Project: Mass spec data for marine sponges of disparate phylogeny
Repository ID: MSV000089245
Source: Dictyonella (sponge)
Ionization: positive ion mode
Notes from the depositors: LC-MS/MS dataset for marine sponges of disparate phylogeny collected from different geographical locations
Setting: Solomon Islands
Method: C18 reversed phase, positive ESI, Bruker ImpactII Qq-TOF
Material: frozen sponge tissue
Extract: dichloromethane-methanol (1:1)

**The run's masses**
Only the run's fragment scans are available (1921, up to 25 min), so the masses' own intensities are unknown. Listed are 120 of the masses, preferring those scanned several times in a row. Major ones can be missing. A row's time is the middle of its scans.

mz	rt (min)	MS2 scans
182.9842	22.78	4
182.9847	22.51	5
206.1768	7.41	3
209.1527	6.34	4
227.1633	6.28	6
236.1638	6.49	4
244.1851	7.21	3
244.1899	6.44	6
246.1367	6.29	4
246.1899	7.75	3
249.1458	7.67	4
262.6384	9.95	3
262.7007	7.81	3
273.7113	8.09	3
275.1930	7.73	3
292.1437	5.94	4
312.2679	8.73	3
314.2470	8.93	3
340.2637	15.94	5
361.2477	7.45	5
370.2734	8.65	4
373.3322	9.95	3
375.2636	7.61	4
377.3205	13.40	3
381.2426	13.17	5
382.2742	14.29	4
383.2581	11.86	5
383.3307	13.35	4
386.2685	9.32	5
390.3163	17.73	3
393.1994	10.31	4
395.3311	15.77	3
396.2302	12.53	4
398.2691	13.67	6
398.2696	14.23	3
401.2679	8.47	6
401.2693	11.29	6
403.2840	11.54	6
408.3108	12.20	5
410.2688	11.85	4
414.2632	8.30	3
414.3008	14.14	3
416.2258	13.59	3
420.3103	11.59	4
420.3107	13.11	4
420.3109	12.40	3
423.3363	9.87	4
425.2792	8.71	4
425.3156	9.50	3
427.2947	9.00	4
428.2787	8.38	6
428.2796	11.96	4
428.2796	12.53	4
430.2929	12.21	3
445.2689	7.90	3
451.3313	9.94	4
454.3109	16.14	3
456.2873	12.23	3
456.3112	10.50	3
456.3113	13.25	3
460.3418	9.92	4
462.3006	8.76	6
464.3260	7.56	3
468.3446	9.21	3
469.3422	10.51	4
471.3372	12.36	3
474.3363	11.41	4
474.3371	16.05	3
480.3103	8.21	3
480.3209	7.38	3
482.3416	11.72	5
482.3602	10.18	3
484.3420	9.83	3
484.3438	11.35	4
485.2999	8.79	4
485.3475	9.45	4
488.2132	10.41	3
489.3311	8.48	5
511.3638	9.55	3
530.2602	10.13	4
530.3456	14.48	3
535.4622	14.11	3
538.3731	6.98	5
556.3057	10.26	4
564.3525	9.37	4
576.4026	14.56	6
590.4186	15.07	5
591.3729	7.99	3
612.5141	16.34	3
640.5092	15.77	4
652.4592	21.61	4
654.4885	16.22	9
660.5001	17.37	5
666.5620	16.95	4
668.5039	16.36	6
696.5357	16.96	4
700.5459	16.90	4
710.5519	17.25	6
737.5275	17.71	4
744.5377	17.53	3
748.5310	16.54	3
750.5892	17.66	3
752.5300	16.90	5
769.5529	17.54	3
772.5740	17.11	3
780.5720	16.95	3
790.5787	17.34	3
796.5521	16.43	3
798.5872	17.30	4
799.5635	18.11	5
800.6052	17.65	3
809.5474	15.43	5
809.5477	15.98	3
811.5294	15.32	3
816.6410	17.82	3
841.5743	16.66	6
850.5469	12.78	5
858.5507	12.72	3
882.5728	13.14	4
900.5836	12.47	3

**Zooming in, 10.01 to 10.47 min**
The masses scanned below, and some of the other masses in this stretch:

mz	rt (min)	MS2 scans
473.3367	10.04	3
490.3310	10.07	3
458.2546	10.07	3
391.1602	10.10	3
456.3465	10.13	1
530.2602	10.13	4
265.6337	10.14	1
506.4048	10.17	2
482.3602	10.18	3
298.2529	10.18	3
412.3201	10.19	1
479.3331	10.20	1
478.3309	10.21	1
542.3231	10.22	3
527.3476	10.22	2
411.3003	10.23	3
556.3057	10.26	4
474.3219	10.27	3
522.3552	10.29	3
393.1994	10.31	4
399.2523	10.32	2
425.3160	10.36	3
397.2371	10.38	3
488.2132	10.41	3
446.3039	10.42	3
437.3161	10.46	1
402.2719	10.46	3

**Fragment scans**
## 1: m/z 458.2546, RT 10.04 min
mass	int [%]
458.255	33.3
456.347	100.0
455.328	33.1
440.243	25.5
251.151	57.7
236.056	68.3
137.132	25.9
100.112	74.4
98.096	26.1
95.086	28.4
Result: Precursor loses H2O to 440.243. By mass alone: 100.112 C6H14N+, 98.096 C6H12N+, 95.086 C7H11+.

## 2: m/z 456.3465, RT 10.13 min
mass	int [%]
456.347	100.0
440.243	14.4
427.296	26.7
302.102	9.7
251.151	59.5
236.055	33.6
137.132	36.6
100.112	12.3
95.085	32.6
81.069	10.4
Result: Tentative composition C29H46NO3+.
Annotated peaks: m/z 456.347 C29H46NO3+ precursor | m/z 100.112 C6H14N+ | m/z 95.085 C7H11+ | m/z 81.069 C6H9+

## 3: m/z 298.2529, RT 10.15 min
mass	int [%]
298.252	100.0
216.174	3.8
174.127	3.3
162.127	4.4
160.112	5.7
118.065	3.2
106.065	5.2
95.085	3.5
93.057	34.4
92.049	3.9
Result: C21H32N+; most likely C21H31N as [M+H]+. No structure assigned.
Annotated peaks: m/z 298.252 C21H32N+ precursor | m/z 216.174 C15H22N+ | m/z 174.127 C12H16N+ | m/z 162.127 C11H16N+ | m/z 160.112 C11H14N+ | m/z 118.065 C8H8N+ | m/z 106.065 C7H8N+ | m/z 95.085 C7H11+ | m/z 92.049 C6H6N+
Chance of each structure for C21H31N [M+H]+: CC(=CCCc1cccnc1)CCC1=C(C)CCCC1(C)C 0.17 | CC(C)=CCCC(C)=CCCC(C)=CCCc1cccnc1 (in silico) 0.16 | not listed 0.67

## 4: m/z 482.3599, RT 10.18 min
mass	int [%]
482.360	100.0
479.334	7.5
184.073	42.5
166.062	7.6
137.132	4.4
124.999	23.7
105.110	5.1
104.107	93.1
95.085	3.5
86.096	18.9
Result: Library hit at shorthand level: LPC O-16:0 | C24H52NO6P | [M+H]+. (ether lysophosphatidylcholine).
Annotated peaks: m/z 482.360 C24H53NO6P+ precursor | m/z 184.073 C5H15NO4P+ | m/z 166.062 C5H13NO3P+ | m/z 124.999 C2H6O4P+ | m/z 104.107 C5H14NO+ | m/z 86.096 C5H12N+

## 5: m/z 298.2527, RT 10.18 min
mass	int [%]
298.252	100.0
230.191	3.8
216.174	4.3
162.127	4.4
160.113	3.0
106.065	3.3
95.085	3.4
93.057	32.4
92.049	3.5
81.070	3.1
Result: Composition C21H32N+; not identified further.
Annotated peaks: m/z 298.252 C21H32N+ precursor | m/z 230.191 C16H24N+ | m/z 216.174 C15H22N+ | m/z 162.127 C11H16N+ | m/z 160.113 C11H14N+ | m/z 106.065 C7H8N+ | m/z 95.085 C7H11+ | m/z 92.049 C6H6N+ | m/z 81.070 C6H9+

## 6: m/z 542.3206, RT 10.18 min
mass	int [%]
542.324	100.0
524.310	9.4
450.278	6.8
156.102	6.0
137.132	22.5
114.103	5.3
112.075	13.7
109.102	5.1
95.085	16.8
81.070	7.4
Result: Candidate ion formulas, none certain: C26H50NNaO7P+, score 0.66; C30H44N3O6+, score 0.11. If right, neutral C26H50NO7P, [M+Na]+. Under C26H50NNaO7P+: fragment formulas: 524.310 C26H48NNaO6P+, 156.102 C8H14NO2+, 112.075 C6H10NO+, 109.102 C8H13+, 95.085 C7H11+, 81.070 C6H9+. Precursor loses H2O to 524.310.

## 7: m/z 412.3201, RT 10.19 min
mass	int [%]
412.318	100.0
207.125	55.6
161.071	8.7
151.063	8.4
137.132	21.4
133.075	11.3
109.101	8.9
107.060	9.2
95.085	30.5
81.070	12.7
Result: Tentative composition C27H42NO2+.
Annotated peaks: m/z 412.318 C27H42NO2+ precursor | m/z 109.101 C8H13+ | m/z 95.085 C7H11+ | m/z 81.070 C6H9+

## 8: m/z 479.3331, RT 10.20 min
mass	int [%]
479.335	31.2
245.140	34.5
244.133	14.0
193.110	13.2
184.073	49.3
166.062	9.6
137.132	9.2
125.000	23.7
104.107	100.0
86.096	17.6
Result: Tentatively the lipid LPC O-16:2 (C24H48NO6P, [M+H]+). What was isolated is the M+1 isotope of that ion.

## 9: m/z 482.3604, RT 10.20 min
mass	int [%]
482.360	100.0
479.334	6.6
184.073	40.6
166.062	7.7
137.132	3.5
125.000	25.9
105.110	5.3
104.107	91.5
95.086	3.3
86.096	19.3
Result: LPC O-16:0, C24H52NO6P, [M+H]+ (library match). The spectrum gives chain length, not branching or attachment site. Class: ether lysophosphatidylcholine.
Annotated peaks: m/z 482.360 C24H53NO6P+ precursor | m/z 184.073 C5H15NO4P+ | m/z 166.062 C5H13NO3P+ | m/z 125.000 C2H6O4P+ | m/z 104.107 C5H14NO+ | m/z 86.096 C5H12N+

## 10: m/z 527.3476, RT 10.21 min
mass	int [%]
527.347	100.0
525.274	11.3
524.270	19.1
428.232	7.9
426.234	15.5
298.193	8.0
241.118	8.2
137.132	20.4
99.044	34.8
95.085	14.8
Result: By mass alone: 95.085 C7H11+.

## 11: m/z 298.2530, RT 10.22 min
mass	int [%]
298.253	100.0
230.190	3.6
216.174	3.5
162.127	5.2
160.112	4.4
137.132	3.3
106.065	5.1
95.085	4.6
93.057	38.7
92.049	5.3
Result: C21H32N+; most likely C21H31N as [M+H]+. No structure assigned.
Annotated peaks: m/z 298.253 C21H32N+ precursor | m/z 230.190 C16H24N+ | m/z 216.174 C15H22N+ | m/z 162.127 C11H16N+ | m/z 160.112 C11H14N+ | m/z 106.065 C7H8N+ | m/z 95.085 C7H11+ | m/z 92.049 C6H6N+
Chance of each structure for C21H31N [M+H]+: CC(=CCCc1cccnc1)CCC1=C(C)CCCC1(C)C 0.17 | CC(C)=CCCC(C)=CCCC(C)=CCCc1cccnc1 (in silico) 0.16 | not listed 0.67

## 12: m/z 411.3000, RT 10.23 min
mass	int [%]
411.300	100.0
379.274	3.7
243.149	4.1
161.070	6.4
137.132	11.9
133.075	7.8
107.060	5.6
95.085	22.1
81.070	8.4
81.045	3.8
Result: Candidate ion formulas, none certain: C26H39N2O2+, score 0.34. Precursor loses CH4O to 379.274. By mass alone: 107.060 C6H7N2+, 95.085 C7H11+, 81.070 C6H9+, 81.045 C4H5N2+.

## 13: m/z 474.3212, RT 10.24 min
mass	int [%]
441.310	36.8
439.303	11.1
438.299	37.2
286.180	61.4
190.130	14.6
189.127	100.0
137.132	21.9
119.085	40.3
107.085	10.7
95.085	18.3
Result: Composition C28H44NO5+; not identified further.
Annotated peaks: m/z 438.299 C28H40NO3+ | m/z 286.180 C18H24NO2+ | m/z 189.127 C13H17O+ | m/z 119.085 C9H11+ | m/z 107.085 C8H11+ | m/z 95.085 C7H11+

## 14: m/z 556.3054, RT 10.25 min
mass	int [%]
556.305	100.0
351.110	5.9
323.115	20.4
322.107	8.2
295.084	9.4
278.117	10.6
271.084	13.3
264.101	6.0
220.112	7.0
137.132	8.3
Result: No annotation.

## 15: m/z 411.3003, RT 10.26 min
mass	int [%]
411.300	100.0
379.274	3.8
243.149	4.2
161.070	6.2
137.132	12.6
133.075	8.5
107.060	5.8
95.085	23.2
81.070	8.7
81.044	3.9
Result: Candidate ion formulas, none certain: C26H39N2O2+, score 0.40. Precursor loses CH4O to 379.274. By mass alone: 107.060 C6H7N2+, 95.085 C7H11+, 81.070 C6H9+, 81.044 C4H5N2+.

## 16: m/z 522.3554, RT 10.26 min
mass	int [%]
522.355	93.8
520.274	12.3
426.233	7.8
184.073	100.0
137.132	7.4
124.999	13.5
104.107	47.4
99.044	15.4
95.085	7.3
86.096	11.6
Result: [M+H]+ of LPC 18:1, C26H52NO7P (rule-based lipid annotation). The chain is known only by its carbons and double bonds.
Annotated peaks: m/z 522.355 C26H53NO7P+ precursor | m/z 184.073 C5H15NO4P+ | m/z 124.999 C2H6O4P+ | m/z 104.107 C5H14NO+ | m/z 99.044 C5H7O2+ | m/z 95.085 C7H11+ | m/z 86.096 C5H12N+

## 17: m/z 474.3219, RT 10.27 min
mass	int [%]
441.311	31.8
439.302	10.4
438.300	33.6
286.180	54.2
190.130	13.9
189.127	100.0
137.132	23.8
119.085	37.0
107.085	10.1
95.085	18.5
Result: Composition C28H44NO5+; not identified further.
Annotated peaks: m/z 438.300 C28H40NO3+ | m/z 286.180 C18H24NO2+ | m/z 189.127 C13H17O+ | m/z 119.085 C9H11+ | m/z 107.085 C8H11+ | m/z 95.085 C7H11+

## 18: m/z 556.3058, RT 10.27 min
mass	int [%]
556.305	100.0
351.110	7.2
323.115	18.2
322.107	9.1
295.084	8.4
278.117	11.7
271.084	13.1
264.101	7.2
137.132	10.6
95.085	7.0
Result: Candidate ion formulas, none certain: C35H42NO5+, score 0.11.

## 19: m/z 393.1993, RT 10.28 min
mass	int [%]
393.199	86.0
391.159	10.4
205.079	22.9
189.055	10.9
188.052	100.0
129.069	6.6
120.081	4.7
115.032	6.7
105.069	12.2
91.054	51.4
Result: Tentative composition C24H29N2OS+.
Annotated peaks: m/z 393.199 C24H29N2OS+ precursor | m/z 205.079 C11H13N2S+ | m/z 188.052 C11H10NS+ | m/z 129.069 C10H9+ | m/z 120.081 C8H10N+ | m/z 115.032 C4H7N2S+ | m/z 105.069 C8H9+ | m/z 91.054 C7H7+

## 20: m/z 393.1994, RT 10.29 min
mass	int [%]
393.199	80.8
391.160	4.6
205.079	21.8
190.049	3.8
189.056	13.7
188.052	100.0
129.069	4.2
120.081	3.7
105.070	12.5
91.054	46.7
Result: Tentative composition C24H29N2OS+.
Annotated peaks: m/z 393.199 C24H29N2OS+ precursor | m/z 205.079 C11H13N2S+ | m/z 188.052 C11H10NS+ | m/z 129.069 C10H9+ | m/z 105.070 C8H9+ | m/z 91.054 C7H7+

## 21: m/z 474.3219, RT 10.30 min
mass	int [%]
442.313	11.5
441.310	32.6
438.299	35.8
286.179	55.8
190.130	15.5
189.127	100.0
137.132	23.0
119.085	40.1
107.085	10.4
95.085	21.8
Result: Composition C28H44NO5+; not identified further.
Annotated peaks: m/z 438.299 C28H40NO3+ | m/z 286.179 C18H24NO2+ | m/z 189.127 C13H17O+ | m/z 119.085 C9H11+ | m/z 107.085 C8H11+ | m/z 95.085 C7H11+

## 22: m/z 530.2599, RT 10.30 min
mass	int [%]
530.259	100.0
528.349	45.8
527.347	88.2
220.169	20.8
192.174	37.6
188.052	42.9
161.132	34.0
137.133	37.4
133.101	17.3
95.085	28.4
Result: By mass alone: 133.101 C10H13+, 95.085 C7H11+.

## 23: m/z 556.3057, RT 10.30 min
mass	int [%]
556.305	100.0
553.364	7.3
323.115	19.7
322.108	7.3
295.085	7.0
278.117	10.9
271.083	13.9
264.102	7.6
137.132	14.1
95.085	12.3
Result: By mass alone: 95.085 C7H11+.

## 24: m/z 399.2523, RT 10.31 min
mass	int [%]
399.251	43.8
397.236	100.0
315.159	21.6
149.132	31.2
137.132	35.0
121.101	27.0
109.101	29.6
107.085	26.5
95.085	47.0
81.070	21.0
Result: Composition C25H35O4+; not identified further. Likely class: Prenol lipids.
Annotated peaks: m/z 399.251 C25H35O4+ precursor | m/z 315.159 C19H23O4+ | m/z 149.132 C11H17+ | m/z 109.101 C8H13+ | m/z 107.085 C8H11+ | m/z 95.085 C7H11+ | m/z 81.070 C6H9+

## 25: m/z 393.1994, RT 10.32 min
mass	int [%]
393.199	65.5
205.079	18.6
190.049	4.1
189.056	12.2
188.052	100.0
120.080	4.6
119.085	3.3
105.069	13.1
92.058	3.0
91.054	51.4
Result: Tentative composition C24H29N2OS+.
Annotated peaks: m/z 393.199 C24H29N2OS+ precursor | m/z 205.079 C11H13N2S+ | m/z 188.052 C11H10NS+ | m/z 120.080 C8H10N+ | m/z 105.069 C8H9+ | m/z 91.054 C7H7+

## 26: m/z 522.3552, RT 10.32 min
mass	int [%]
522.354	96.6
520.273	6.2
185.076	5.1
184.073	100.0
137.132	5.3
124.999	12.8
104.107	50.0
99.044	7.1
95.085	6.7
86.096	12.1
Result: Lipid: LPC 18:1 (C26H52NO7P, [M+H]+).
Annotated peaks: m/z 522.354 C26H53NO7P+ precursor | m/z 184.073 C5H15NO4P+ | m/z 124.999 C2H6O4P+ | m/z 104.107 C5H14NO+ | m/z 99.044 C5H7O2+ | m/z 95.085 C7H11+ | m/z 86.096 C5H12N+

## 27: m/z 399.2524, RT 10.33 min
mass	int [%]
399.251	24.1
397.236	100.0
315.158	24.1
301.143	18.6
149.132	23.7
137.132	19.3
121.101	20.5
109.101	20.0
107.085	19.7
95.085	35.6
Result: Composition C25H35O4+; not identified further. Likely class: Prenol lipids.
Annotated peaks: m/z 399.251 C25H35O4+ precursor | m/z 315.158 C19H23O4+ | m/z 301.143 C18H21O4+ | m/z 149.132 C11H17+ | m/z 109.101 C8H13+ | m/z 107.085 C8H11+ | m/z 95.085 C7H11+

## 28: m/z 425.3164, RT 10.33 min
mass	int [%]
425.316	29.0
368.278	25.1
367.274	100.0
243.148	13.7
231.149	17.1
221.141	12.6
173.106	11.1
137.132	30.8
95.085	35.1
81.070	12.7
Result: Candidate ion formulas, none certain: C27H41N2O2+, score 0.33. By mass alone: 95.085 C7H11+, 81.070 C6H9+.

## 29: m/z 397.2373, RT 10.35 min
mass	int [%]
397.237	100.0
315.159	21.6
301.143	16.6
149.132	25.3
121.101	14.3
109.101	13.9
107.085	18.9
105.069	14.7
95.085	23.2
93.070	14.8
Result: Tentative composition C25H33O4+.
Annotated peaks: m/z 397.237 C25H33O4+ precursor | m/z 315.159 C19H23O4+ | m/z 301.143 C18H21O4+ | m/z 149.132 C11H17+ | m/z 109.101 C8H13+ | m/z 107.085 C8H11+ | m/z 105.069 C8H9+ | m/z 95.085 C7H11+ | m/z 93.070 C7H9+

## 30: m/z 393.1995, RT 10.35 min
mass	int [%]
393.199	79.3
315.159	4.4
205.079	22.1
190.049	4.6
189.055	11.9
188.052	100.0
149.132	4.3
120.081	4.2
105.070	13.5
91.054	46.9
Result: Tentative composition C24H29N2OS+.
Annotated peaks: m/z 393.199 C24H29N2OS+ precursor | m/z 205.079 C11H13N2S+ | m/z 188.052 C11H10NS+ | m/z 149.132 C11H17+ | m/z 120.081 C8H10N+ | m/z 105.070 C8H9+ | m/z 91.054 C7H7+

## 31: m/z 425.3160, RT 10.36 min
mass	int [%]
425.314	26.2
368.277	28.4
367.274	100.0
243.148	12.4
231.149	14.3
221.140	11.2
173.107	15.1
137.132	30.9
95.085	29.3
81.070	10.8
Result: Candidate ion formulas, none certain: C27H41N2O2+, score 0.33. By mass alone: 95.085 C7H11+, 81.070 C6H9+.

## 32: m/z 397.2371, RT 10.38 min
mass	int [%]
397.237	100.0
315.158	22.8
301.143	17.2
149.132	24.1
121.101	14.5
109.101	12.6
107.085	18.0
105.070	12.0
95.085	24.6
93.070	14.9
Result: Tentative composition C25H33O4+.
Annotated peaks: m/z 397.237 C25H33O4+ precursor | m/z 315.158 C19H23O4+ | m/z 301.143 C18H21O4+ | m/z 149.132 C11H17+ | m/z 109.101 C8H13+ | m/z 107.085 C8H11+ | m/z 105.070 C8H9+ | m/z 95.085 C7H11+ | m/z 93.070 C7H9+

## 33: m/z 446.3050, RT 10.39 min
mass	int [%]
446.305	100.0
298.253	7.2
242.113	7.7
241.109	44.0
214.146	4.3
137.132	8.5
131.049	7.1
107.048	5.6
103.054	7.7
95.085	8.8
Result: Tentative composition C30H40NO2+. Another ion of the same compound would help confirm this.
Annotated peaks: m/z 446.305 C30H40NO2+ precursor | m/z 298.253 C21H32N+ | m/z 131.049 C9H7O+ | m/z 107.048 C7H7O+ | m/z 103.054 C8H7+ | m/z 95.085 C7H11+

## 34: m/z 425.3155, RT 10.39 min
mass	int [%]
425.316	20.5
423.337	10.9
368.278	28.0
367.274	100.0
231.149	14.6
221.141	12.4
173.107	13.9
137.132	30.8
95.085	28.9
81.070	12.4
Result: Candidate ion formulas, none certain: C27H41N2O2+, score 0.24. By mass alone: 95.085 C7H11+, 81.070 C6H9+.

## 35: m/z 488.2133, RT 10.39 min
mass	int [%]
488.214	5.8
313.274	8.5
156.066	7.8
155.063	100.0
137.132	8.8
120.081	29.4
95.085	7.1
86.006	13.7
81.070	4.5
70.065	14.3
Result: C26H35ClN3O2S+; most likely C26H34ClN3O2S as [M+H]+. No structure assigned. Likely class: Carboxylic acids and derivatives.
Annotated peaks: m/z 488.214 C26H35ClN3O2S+ precursor | m/z 120.081 C8H10N+ | m/z 95.085 C7H11+ | m/z 86.006 C3H4NS+ | m/z 81.070 C6H9+ | m/z 70.065 C4H8N+

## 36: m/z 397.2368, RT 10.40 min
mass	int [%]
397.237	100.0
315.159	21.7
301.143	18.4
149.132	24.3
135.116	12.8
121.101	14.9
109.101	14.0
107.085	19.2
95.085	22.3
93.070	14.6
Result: Tentative composition C25H33O4+.
Annotated peaks: m/z 397.237 C25H33O4+ precursor | m/z 315.159 C19H23O4+ | m/z 301.143 C18H21O4+ | m/z 149.132 C11H17+ | m/z 135.116 C10H15+ | m/z 109.101 C8H13+ | m/z 107.085 C8H11+ | m/z 95.085 C7H11+ | m/z 93.070 C7H9+

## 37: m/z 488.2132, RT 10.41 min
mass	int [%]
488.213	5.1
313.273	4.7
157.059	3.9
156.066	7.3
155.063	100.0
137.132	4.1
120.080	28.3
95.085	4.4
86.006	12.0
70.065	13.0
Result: C26H35ClN3O2S+; most likely C26H34ClN3O2S as [M+H]+. No structure assigned. Likely class: Carboxylic acids and derivatives.
Annotated peaks: m/z 488.213 C26H35ClN3O2S+ precursor | m/z 120.080 C8H10N+ | m/z 95.085 C7H11+ | m/z 86.006 C3H4NS+ | m/z 70.065 C4H8N+

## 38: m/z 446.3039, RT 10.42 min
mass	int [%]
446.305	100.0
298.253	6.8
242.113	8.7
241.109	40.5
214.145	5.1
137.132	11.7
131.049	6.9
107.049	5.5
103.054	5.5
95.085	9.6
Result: By mass alone: 95.085 C7H11+.

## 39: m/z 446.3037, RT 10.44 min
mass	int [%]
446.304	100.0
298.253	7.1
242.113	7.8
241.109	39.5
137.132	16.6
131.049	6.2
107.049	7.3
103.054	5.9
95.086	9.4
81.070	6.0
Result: By mass alone: 103.054 C8H7+, 95.086 C7H11+, 81.070 C6H9+.

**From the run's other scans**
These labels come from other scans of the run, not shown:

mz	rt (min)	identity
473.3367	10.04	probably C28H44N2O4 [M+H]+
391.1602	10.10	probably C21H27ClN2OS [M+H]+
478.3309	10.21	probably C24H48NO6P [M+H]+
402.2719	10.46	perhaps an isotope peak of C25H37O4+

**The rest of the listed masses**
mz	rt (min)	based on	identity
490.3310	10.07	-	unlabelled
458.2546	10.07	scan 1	unlabelled
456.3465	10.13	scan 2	tentatively C29H46NO3+
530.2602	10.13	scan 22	unlabelled
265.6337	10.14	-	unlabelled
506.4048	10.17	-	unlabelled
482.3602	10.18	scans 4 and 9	putatively LPC O-16:0, C24H52NO6P [M+H]+
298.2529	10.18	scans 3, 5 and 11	probably C21H31N [M+H]+
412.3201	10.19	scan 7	tentatively C27H42NO2+
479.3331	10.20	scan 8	perhaps an isotope peak of C24H49NO6P+
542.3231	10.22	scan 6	unlabelled
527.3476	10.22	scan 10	unlabelled
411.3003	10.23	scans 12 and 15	unlabelled
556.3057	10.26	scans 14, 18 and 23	unlabelled
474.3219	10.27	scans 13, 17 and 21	C28H44NO5+
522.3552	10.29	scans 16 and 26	LPC 18:1, C26H52NO7P [M+H]+
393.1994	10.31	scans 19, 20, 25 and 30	tentatively C24H29N2OS+
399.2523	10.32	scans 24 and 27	C25H35O4+
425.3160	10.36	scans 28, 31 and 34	unlabelled
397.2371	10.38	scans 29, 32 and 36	tentatively C25H33O4+
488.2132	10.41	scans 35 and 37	probably C26H34ClN3O2S [M+H]+
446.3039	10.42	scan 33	tentatively C30H40NO2+
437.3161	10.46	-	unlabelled